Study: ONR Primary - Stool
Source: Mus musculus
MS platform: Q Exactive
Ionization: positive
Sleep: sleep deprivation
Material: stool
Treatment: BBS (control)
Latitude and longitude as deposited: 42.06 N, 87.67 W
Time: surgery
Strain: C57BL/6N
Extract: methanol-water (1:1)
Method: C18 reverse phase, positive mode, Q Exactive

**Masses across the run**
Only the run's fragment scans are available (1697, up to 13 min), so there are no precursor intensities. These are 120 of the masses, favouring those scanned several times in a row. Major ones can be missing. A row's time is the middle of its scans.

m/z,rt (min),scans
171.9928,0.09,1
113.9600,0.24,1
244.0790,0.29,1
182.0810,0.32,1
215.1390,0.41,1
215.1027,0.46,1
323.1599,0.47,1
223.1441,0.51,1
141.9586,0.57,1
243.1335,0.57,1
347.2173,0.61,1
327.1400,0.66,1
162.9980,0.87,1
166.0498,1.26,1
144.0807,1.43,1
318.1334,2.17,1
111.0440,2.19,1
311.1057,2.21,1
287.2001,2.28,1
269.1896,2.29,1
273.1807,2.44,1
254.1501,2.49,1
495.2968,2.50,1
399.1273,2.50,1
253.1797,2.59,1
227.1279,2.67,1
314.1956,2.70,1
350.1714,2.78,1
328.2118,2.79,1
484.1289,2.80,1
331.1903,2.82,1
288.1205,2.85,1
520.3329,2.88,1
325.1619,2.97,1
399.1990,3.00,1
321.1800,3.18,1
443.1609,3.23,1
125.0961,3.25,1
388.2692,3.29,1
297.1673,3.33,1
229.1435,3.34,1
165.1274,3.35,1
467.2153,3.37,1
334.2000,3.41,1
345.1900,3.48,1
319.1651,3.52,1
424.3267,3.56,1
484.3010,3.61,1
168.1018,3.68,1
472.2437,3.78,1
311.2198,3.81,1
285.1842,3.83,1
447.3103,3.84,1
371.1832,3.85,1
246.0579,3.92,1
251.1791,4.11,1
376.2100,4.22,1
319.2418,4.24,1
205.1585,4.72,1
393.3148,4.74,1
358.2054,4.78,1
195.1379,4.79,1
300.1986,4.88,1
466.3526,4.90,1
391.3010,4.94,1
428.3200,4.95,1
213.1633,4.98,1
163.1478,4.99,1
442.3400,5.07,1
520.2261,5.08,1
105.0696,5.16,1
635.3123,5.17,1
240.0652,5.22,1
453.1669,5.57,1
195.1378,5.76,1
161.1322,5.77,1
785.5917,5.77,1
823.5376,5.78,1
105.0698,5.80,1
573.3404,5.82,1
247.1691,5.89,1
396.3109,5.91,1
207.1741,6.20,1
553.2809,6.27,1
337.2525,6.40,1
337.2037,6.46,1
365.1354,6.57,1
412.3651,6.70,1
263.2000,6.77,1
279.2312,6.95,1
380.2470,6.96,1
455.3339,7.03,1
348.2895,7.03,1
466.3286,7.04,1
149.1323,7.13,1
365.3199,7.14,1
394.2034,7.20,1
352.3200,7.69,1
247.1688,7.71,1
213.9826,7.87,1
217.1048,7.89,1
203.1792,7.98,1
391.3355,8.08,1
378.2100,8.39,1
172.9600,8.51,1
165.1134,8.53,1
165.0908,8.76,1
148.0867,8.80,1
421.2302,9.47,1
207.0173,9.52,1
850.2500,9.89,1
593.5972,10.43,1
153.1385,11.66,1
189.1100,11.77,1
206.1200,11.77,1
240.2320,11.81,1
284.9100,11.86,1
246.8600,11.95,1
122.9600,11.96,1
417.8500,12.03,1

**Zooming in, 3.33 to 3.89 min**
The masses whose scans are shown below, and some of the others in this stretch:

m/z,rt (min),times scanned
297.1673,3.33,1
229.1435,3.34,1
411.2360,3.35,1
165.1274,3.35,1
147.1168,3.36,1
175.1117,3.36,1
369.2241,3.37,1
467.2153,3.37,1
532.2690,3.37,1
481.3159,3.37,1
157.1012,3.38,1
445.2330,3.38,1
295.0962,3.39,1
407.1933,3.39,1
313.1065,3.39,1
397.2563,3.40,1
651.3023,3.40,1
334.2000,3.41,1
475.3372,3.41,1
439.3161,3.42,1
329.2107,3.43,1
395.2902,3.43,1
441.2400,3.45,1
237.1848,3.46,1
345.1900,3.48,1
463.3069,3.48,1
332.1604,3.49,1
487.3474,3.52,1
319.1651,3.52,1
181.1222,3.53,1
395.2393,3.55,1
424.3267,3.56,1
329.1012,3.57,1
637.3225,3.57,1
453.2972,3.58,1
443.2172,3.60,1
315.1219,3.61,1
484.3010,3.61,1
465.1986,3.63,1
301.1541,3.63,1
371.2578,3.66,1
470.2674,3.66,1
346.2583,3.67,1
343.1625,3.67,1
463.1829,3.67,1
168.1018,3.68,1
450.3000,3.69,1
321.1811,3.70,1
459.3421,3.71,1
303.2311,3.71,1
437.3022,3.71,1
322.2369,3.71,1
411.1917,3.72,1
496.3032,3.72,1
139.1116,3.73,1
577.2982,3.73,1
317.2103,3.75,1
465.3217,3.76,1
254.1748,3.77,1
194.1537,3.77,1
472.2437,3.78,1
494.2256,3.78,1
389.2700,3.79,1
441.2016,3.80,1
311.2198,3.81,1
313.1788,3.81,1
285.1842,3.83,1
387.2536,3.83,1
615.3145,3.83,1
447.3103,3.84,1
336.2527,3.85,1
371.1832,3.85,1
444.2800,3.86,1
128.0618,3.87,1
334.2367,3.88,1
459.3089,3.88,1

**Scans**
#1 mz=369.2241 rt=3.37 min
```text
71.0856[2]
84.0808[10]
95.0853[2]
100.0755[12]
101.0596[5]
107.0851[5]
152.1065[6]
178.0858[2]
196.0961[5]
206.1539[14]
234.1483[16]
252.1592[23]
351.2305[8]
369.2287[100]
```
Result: Small ions: 107.0851 C8H11+, 101.0596 C5H9O2+, 100.0755 C5H10NO+, 95.0853 C7H11+, 84.0808 C5H10N+, 71.0856 C5H11+. Commonly read as 84.0808 (lysine or pipecolate immonium), though other structures fit.

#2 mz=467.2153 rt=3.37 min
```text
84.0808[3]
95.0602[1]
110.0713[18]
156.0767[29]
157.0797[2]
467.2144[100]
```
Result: Composition C24H32N2NaO6+; not identified further. Another ion of the same compound would help confirm this.

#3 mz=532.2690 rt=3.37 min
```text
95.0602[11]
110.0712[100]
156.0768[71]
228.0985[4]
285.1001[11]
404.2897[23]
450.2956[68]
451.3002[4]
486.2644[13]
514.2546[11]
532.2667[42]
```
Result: Precursor loses CH2O2 to 486.2644. Small ions: 156.0768 C6H10N3O2+, 110.0712 C5H8N3+, 95.0602 C5H7N2+. Commonly read as 110.0712 (histidine immonium), though other structures fit. Formula candidates: C24H42N3O8S+, score 0.28.

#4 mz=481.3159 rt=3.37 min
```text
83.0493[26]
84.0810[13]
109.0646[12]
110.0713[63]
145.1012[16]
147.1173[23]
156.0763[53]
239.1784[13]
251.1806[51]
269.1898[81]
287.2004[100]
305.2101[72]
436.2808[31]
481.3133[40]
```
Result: Small ions: 156.0763 C6H10N3O2+, 147.1173 C11H15+, 145.1012 C11H13+, 110.0713 C5H8N3+, 84.0810 C5H10N+, 83.0493 C5H7O+. Commonly read as 110.0713 (histidine immonium), though other structures fit.

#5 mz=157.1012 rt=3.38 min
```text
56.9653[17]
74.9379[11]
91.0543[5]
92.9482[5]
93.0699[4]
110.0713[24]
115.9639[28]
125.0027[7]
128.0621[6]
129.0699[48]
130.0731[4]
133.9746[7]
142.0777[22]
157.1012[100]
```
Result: Composition C12H13+; not identified further.

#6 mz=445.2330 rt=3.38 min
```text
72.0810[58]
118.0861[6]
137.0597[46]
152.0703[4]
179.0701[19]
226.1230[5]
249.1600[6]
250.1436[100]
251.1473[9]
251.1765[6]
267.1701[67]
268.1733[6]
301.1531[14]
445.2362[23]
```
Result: Tentatively JBIR-94, COc1cc(CCC(=O)NCCCCNC(=O)CCc2ccc(O)c(OC)c2)ccc1O (C24H32N2O6, [M+H]+). Class: Phenols.
Chance of each structure for C24H32N2O6 [M+H]+:
JBIR-94, COc1cc(CCC(=O)NCCCCNC(=O)CCc2ccc(O)c(OC)c2)ccc1O: 0.68
something else: 0.32
Fragment ions:
72.0810: C4H10N+
118.0861: C5H12NO2+
137.0597: C8H9O2+
152.0703: C8H10NO2+
179.0701: C10H11O3+
226.1230: C15H16NO+
249.1600: C14H21N2O2+ loss of C10H12O4
250.1436: C14H20NO3+ loss of C10H13NO3
251.1765: C14H23N2O2+ loss of C10H10O4
267.1701: C14H23N2O3+ loss of C10H10O3
301.1531: C17H21N2O3+ loss of C7H12O3
445.2362: C24H33N2O6+ (precursor)

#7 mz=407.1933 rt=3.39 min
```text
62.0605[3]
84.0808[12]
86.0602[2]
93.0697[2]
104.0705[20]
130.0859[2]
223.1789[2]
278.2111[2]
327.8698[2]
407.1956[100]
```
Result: Ion C22H28N2NaO4+, likely [M+Na]+ of C22H28N2O4; structure open. Another ion of the same compound would help confirm this.
Fragment ions:
62.0605: C2H8NO+
84.0808: C5H10N+
86.0602: C4H8NO+
93.0697: C7H9+
104.0705: C4H10NO2+
130.0859: C6H12NO2+
407.1956: C22H28N2NaO4+ (precursor)

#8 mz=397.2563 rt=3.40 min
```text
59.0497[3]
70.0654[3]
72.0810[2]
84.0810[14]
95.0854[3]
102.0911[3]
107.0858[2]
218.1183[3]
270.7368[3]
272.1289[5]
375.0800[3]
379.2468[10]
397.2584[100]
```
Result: Precursor loses H2O to 379.2468. Small ions: 107.0858 C8H11+, 95.0854 C7H11+, 84.0810 C5H10N+, 72.0810 C4H10N+, 70.0654 C4H8N+, 59.0497 C3H7O+. Commonly read as 84.0810 (lysine or pipecolate immonium), 70.0654 (proline immonium), though other structures fit.

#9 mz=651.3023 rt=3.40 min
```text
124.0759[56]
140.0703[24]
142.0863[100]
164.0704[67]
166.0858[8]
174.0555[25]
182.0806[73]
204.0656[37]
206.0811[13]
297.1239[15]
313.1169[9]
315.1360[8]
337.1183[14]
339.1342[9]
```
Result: Ion C34H43N4O9+, likely [M+H]+ of C34H42N4O9; structure open. A better scan would help confirm this.
Fragment ions:
124.0759: C7H10NO+
140.0703: C7H10NO2+
142.0863: C7H12NO2+
164.0704: C9H10NO2+
166.0858: C9H12NO2+
174.0555: C10H8NO2+
182.0806: C9H12NO3+
204.0656: C11H10NO3+
206.0811: C11H12NO3+
297.1239: C17H17N2O3+
313.1169: C17H17N2O4+
337.1183: C19H17N2O4+
339.1342: C19H19N2O4+

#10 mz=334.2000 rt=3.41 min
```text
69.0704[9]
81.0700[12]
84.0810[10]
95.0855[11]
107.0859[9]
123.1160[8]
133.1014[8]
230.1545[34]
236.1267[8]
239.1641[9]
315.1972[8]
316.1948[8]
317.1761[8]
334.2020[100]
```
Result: Ion formula probably C19H28NO4+.
Fragment ions:
69.0704: C5H9+
81.0700: C6H9+
84.0810: C5H10N+
95.0855: C7H11+
107.0859: C8H11+
123.1160: C9H15+
133.1014: C10H13+
230.1545: C15H20NO+ loss of C4H8O3
239.1641: C14H23O3+ loss of C5H5NO
317.1761: C19H25O4+ loss of NH3
334.2020: C19H28NO4+ (precursor)

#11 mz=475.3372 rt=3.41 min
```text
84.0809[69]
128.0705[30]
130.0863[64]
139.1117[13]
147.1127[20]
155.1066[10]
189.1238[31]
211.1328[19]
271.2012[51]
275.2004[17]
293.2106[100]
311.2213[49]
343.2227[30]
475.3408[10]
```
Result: Ion formula probably C24H47N2O7+.
Fragment ions:
84.0809: C5H10N+
128.0705: C6H10NO2+
130.0863: C6H12NO2+
139.1117: C9H15O+
147.1127: C6H15N2O2+
155.1066: C9H15O2+
189.1238: C8H17N2O3+
211.1328: C12H19O3+
271.2012: C14H27N2O3+
311.2213: C18H31O4+ loss of C6H16N2O3
343.2227: C17H31N2O5+ loss of C7H16O2
475.3408: C24H47N2O7+ (precursor)

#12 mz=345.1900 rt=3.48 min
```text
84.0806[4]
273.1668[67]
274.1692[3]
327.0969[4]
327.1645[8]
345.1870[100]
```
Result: Ion C15H30NaO7+, likely [M+Na]+ of C15H30O7; structure open.
Chance of each structure for C15H30O7 [M+Na]+:
CC(O)COC(C)COC(C)COC(C)COCCC(=O)O: 0.22
CC(O)COC(C)COC(C)COC(C)COC(C)C(=O)O (in silico): 0.12
CCCCOCCOCCOCCOCCOCCC(=O)O: 0.07
something else: 0.59
Fragment ions:
273.1668: C12H26NaO5+ loss of C3H4O2
345.1870: C15H30NaO7+ (precursor)

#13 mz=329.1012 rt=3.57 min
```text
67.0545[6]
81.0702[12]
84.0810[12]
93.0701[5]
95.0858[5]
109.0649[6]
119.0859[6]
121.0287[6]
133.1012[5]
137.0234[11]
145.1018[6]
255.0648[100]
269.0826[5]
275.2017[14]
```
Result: Formula C18H16O6 ([M+H]+), rings plus double bonds: 11. No structure assigned.
Fragment ions:
67.0545: C5H7+
81.0702: C6H9+
93.0701: C7H9+
95.0858: C7H11+
109.0649: C7H9O+
119.0859: C9H11+
121.0287: C7H5O2+
133.1012: C10H13+ loss of C8H4O6
137.0234: C7H5O3+ loss of C11H12O3
145.1018: C11H13+ loss of C7H4O6
255.0648: C15H11O4+ loss of C3H6O2

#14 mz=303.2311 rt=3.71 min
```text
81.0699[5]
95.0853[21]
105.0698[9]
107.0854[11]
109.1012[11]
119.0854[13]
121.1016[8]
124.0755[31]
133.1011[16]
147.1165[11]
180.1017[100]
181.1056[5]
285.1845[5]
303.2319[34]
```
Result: Ion formula probably C20H31O2+. A better scan would help confirm this.

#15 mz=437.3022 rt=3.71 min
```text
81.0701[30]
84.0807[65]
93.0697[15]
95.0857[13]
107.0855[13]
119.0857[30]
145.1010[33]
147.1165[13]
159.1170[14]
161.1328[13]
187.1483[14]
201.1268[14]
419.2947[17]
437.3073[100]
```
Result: Formula candidates: C24H41N2O5+, score 0.74. Top candidate: [M+H]+ of C24H40N2O5. Under C24H41N2O5+: fragment formulas: 201.1268 C14H17O+, 187.1483 C14H19+, 161.1328 C12H17+, 159.1170 C12H15+, 147.1165 C11H15+, 145.1010 C11H13+, 119.0857 C9H11+, 107.0855 C8H11+, 95.0857 C7H11+, 93.0697 C7H9+, 84.0807 C5H10N+, 81.0701 C6H9+.

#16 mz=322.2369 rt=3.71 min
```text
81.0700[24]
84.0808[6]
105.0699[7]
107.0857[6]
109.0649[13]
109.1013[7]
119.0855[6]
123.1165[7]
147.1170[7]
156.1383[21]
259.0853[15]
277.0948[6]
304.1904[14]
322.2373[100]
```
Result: Composition C19H32NO3+; not identified further. A better scan would help confirm this.
Fragment ions:
81.0700: C6H9+
84.0808: C5H10N+
105.0699: C8H9+
107.0857: C8H11+
109.0649: C7H9O+
109.1013: C8H13+
119.0855: C9H11+
123.1165: C9H15+ loss of C10H17NO3
147.1170: C11H15+ loss of C8H17NO3
156.1383: C9H18NO+ loss of C10H14O2
322.2373: C19H32NO3+ (precursor)

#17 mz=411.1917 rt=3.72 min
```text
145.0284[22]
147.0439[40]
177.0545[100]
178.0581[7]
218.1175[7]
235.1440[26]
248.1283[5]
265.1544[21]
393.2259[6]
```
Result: [M+H]+ of C23H26N2O5, probably COc1cc(C=CC(=O)NCCCCNC(=O)C=Cc2ccc(O)cc2)ccc1O. Class: Cinnamic acids and derivatives.
Chance of each structure for C23H26N2O5 [M+H]+:
COc1cc(C=CC(=O)NCCCCNC(=O)C=Cc2ccc(O)cc2)ccc1O: 0.71
Coumaroyl feruloylputrescine, COc1cc(C=CC(=O)N(CCCCN)C(=O)C=Cc2ccc(O)cc2)ccc1O: 0.04
something else: 0.25
Fragment ions:
145.0284: C9H5O2+
147.0439: C9H7O2+ coumaroyl acylium
177.0545: C10H9O3+ feruloyl acylium
218.1175: C13H16NO2+ loss of C10H11NO3
235.1440: C13H19N2O2+ loss of C10H8O3
248.1283: C14H18NO3+ loss of C9H9NO2
265.1544: C14H21N2O3+ loss of C9H6O2

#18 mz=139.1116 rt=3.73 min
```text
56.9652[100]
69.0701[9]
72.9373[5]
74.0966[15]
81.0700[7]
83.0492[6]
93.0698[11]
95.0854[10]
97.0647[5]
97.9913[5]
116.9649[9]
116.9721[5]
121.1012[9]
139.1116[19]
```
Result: Composition C9H15O+; not identified further. Much of the strong signal is not assigned to this ion.

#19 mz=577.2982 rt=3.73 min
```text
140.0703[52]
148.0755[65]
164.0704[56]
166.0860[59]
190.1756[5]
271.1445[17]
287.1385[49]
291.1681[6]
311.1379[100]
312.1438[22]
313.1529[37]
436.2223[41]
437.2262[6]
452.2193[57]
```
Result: Ion formula probably C32H41N4O6+.
Fragment ions:
140.0703: C7H10NO2+
148.0755: C9H10NO+
164.0704: C9H10NO2+
166.0860: C9H12NO2+
271.1445: C16H19N2O2+
287.1385: C16H19N2O3+
311.1379: C18H19N2O3+
313.1529: C15H23NO6+•
436.2223: C25H30N3O4+ loss of C7H11NO2

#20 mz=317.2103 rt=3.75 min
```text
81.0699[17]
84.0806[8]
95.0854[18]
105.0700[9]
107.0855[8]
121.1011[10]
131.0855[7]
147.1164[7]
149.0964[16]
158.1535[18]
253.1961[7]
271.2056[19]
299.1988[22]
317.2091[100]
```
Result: Precursor loses H2O to 299.1988, CH2O2 to 271.2056. Small ions: 149.0964 C10H13O+, 147.1164 C11H15+, 131.0855 C10H11+, 121.1011 C9H13+, 107.0855 C8H11+, 105.0700 C8H9+, 95.0854 C7H11+, 84.0806 C5H10N+, 81.0699 C6H9+. Commonly read as 84.0806 (lysine or pipecolate immonium), though other structures fit.

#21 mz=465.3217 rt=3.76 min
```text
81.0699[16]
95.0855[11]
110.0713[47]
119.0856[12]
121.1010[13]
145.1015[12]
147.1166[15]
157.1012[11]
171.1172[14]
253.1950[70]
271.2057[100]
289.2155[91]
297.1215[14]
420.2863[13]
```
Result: Ion formula probably C27H45O6+. A better scan would help confirm this.
Chance of each structure for C27H44O6 [M+H]+:
CC1COC2(OC3CC4C5CC(O)C6CC(O)CCC6(C)C5CCC4(C)C3C2C)C(O)C1O: 0.11
something else: 0.89
Fragment ions:
81.0699: C6H9+
95.0855: C7H11+
119.0856: C9H11+
121.1010: C9H13+
145.1015: C11H13+
147.1166: C11H15+
157.1012: C12H13+
171.1172: C13H15+
253.1950: C19H25+
271.2057: C19H27O+ loss of C8H18O5
289.2155: C19H29O2+ loss of C8H16O4
420.2863: C25H40O5+•

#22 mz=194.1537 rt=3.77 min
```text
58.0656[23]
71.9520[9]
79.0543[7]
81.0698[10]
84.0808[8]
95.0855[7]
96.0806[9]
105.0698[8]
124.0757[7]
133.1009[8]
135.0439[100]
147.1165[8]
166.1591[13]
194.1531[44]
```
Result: Ion formula probably C12H20NO+.

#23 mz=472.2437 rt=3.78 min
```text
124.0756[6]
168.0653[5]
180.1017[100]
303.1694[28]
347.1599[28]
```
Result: Composition C25H34N3O6+; not identified further. Another ion of the same compound would help confirm this.
Fragment ions:
124.0756: C7H10NO+
168.0653: C8H10NO3+
180.1017: C10H14NO2+
303.1694: C17H23N2O3+ loss of C8H11NO3
347.1599: C18H23N2O5+ loss of C7H11NO

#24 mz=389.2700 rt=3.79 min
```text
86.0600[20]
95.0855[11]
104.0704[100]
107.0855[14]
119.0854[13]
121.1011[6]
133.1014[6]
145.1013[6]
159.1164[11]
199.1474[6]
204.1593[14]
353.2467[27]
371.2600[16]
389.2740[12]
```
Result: Ion formula probably C24H37O4+. Much of the strong signal is not assigned to this ion.

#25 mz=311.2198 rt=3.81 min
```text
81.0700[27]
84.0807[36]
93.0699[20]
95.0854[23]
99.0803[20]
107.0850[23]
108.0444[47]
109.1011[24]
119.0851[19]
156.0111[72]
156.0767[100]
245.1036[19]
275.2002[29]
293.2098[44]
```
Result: Precursor loses H2O to 293.2098. Small ions: 156.0767 C6H10N3O2+, 119.0851 C9H11+, 109.1011 C8H13+, 108.0444 C6H6NO+, 107.0850 C8H11+, 99.0803 C6H11O+, 95.0854 C7H11+, 93.0699 C7H9+, 84.0807 C5H10N+, 81.0700 C6H9+. Commonly read as 84.0807 (lysine or pipecolate immonium), though other structures fit.

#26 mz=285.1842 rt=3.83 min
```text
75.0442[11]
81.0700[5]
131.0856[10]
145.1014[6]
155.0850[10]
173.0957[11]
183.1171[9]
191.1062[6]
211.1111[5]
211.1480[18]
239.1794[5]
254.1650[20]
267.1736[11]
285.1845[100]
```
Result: Precursor loses H2O to 267.1736, CH2O2 to 239.1794. Small ions: 155.0850 C12H11+, 145.1014 C11H13+, 131.0856 C10H11+, 81.0700 C6H9+, 75.0442 C3H7O2+.

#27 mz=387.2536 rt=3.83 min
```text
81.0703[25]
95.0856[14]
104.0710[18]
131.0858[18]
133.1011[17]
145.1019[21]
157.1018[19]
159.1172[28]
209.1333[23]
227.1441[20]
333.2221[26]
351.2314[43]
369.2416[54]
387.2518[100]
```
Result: Precursor loses 3 H2O to 333.2221. Small ions: 159.1172 C12H15+, 157.1018 C12H13+, 145.1019 C11H13+, 133.1011 C10H13+, 131.0858 C10H11+, 104.0710 C4H10NO2+, 95.0856 C7H11+, 81.0703 C6H9+.

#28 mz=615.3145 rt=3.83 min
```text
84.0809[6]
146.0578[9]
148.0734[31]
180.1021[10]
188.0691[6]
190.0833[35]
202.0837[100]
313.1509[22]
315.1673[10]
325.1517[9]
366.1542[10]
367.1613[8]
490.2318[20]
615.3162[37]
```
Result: Tentatively Urobilinogen, CCC1=C(C)C(Cc2[nH]c(Cc3[nH]c(CC4NC(=O)C(C)=C4CC)c(C)c3CCC(=O)O)c(CCC(=O)O)c2C)NC1=O (C33H44N4O6, [M+Na]+). Class: Tetrapyrroles and derivatives.
Chance of each structure for C33H44N4O6 [M+Na]+:
Urobilinogen, CCC1=C(C)C(Cc2[nH]c(Cc3[nH]c(CC4NC(=O)C(C)=C4CC)c(C)c3CCC(=O)O)c(CCC(=O)O)c2C)NC1=O: 0.68
CCC1=C(C)C(Cc2[nH]c(Cc3[nH]c(CC4NC(=O)C(CC)=C4C)c(C)c3CCC(=O)O)c(CCC(=O)O)c2C)NC1=O: 0.08
something else: 0.24
Fragment ions:
84.0809: C5H10N+
146.0578: C7H9NNaO+
148.0734: C7H11NNaO+
180.1021: C10H14NO2+
190.0833: C9H13NNaO2+
202.0837: C10H13NNaO2+
615.3162: C33H44N4NaO6+ (precursor)

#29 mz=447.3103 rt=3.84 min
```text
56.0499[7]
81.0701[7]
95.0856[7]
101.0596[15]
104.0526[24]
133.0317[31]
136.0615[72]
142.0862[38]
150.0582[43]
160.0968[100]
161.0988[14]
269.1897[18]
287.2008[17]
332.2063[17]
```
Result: Ion formula probably C27H43O5+. Another ion of the same compound would help confirm this. Much of the strong signal is not assigned to this ion.

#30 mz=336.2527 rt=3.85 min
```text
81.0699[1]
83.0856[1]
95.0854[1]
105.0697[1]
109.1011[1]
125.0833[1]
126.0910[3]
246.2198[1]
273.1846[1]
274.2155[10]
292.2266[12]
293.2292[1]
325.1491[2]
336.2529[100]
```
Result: Composition C20H34NO3+; not identified further.
Fragment ions:
81.0699: C6H9+
83.0856: C6H11+
95.0854: C7H11+
105.0697: C8H9+
109.1011: C8H13+
126.0910: C7H12NO+
273.1846: C18H25O2+
274.2155: C18H28NO+ loss of C2H6O2
292.2266: C18H30NO2+ loss of C2H4O
336.2529: C20H34NO3+ (precursor)

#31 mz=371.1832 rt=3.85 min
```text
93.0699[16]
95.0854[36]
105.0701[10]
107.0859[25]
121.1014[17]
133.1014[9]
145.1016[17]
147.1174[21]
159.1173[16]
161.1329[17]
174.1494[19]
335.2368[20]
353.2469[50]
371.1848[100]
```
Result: Small ions: 174.1494 C9H20NO2+, 161.1329 C12H17+, 159.1173 C12H15+, 147.1174 C11H15+, 145.1016 C11H13+, 133.1014 C10H13+, 121.1014 C9H13+, 107.0859 C8H11+, 105.0701 C8H9+, 95.0854 C7H11+, 93.0699 C7H9+.

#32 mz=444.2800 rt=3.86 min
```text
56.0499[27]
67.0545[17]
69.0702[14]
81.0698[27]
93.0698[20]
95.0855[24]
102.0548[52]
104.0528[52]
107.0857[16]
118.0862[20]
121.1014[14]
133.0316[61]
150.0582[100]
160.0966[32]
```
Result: Small ions: 160.0966 C7H14NO3+, 121.1014 C9H13+, 118.0862 C5H12NO2+, 107.0857 C8H11+, 102.0548 C4H8NO2+, 95.0855 C7H11+, 93.0698 C7H9+, 81.0698 C6H9+, 69.0702 C5H9+, 67.0545 C5H7+, 56.0499 C3H6N+.

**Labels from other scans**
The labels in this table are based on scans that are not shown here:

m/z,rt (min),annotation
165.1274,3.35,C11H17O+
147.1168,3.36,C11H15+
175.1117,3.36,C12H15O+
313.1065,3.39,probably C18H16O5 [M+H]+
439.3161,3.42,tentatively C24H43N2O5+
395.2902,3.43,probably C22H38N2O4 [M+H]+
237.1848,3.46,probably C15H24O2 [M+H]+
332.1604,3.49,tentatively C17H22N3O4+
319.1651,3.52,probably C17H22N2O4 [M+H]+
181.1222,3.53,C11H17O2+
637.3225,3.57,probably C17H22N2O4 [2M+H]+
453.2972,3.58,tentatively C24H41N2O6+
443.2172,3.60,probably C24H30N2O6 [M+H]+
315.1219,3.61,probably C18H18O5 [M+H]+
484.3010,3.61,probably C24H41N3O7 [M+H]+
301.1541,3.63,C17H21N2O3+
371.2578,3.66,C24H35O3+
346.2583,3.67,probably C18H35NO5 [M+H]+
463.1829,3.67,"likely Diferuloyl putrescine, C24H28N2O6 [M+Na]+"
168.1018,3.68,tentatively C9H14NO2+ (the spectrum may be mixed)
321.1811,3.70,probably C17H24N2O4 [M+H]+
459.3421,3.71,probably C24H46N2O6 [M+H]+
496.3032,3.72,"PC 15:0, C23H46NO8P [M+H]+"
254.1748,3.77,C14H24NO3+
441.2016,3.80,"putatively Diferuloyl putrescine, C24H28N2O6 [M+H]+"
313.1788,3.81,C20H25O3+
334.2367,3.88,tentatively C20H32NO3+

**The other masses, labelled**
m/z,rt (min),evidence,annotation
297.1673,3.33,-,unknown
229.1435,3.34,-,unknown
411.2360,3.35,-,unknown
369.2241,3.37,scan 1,unknown
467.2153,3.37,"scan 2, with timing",probably [M+Na]+ of the molecule that gives 445.2330 (tentatively JBIR-94)
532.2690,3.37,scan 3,unknown
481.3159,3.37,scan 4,unknown
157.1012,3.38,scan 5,probably C12H13+
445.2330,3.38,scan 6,"tentatively JBIR-94, C24H32N2O6 [M+H]+"
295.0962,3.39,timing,probably [M+H-H2O]+ of the molecule that gives 313.1065 (C18H16O5)
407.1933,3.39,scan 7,probably C22H28N2O4 [M+Na]+
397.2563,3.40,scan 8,unknown
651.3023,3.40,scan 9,probably C34H42N4O9 [M+H]+
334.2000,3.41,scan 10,tentatively C19H28NO4+
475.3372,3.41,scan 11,tentatively C24H47N2O7+
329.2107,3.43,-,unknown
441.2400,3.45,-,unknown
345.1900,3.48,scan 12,probably C15H30O7 [M+Na]+
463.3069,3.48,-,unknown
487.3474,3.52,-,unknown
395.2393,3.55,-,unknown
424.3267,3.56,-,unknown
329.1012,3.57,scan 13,probably C18H16O6 [M+H]+
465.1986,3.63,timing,probably [M+Na]+ of the molecule that gives 443.2172 (C24H30N2O6)
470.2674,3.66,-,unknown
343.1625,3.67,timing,probably [M+Na]+ of the molecule that gives 321.1811 (C17H24N2O4)
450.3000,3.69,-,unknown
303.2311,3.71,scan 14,tentatively C20H31O2+
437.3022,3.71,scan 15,unknown
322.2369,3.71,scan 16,probably C19H32NO3+
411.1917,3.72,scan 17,"likely COc1cc(C=CC(=O)NCCCCNC(=O)C=Cc2ccc(O)cc2)ccc1O, C23H26N2O5 [M+H]+"
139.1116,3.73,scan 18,probably C9H15O+ (the spectrum may be mixed)
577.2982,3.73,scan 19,tentatively C32H41N4O6+
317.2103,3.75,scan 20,unknown
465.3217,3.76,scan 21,tentatively C27H45O6+
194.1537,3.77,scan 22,tentatively C12H20NO+
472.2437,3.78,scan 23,probably C25H34N3O6+
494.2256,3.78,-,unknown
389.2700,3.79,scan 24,tentatively C24H37O4+ (the spectrum may be mixed)
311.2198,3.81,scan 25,unknown
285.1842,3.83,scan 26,unknown
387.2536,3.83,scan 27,unknown
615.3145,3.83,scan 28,"tentatively Urobilinogen, C33H44N4O6 [M+Na]+"
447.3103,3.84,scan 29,tentatively C27H43O5+ (the spectrum may be mixed)
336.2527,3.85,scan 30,C20H34NO3+
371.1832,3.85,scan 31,unknown
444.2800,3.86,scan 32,unknown
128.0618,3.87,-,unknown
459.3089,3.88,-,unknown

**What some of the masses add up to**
- At 3.38 min, 2 masses probably come from one molecule, tentatively JBIR-94 (C24H32N2O6): 445.2330 [M+H]+ and 467.2153 [M+Na]+.
- At 3.39 min, 2 masses probably come from one molecule, C18H16O5: 313.1065 [M+H]+ and 295.0962 [M+H-H2O]+.
- At 3.60 min, 2 masses probably come from one molecule, C24H30N2O6: 443.2172 [M+H]+ and 465.1986 [M+Na]+.
- At 3.70 min, 2 masses probably come from one molecule, C17H24N2O4: 321.1811 [M+H]+ and 343.1625 [M+Na]+.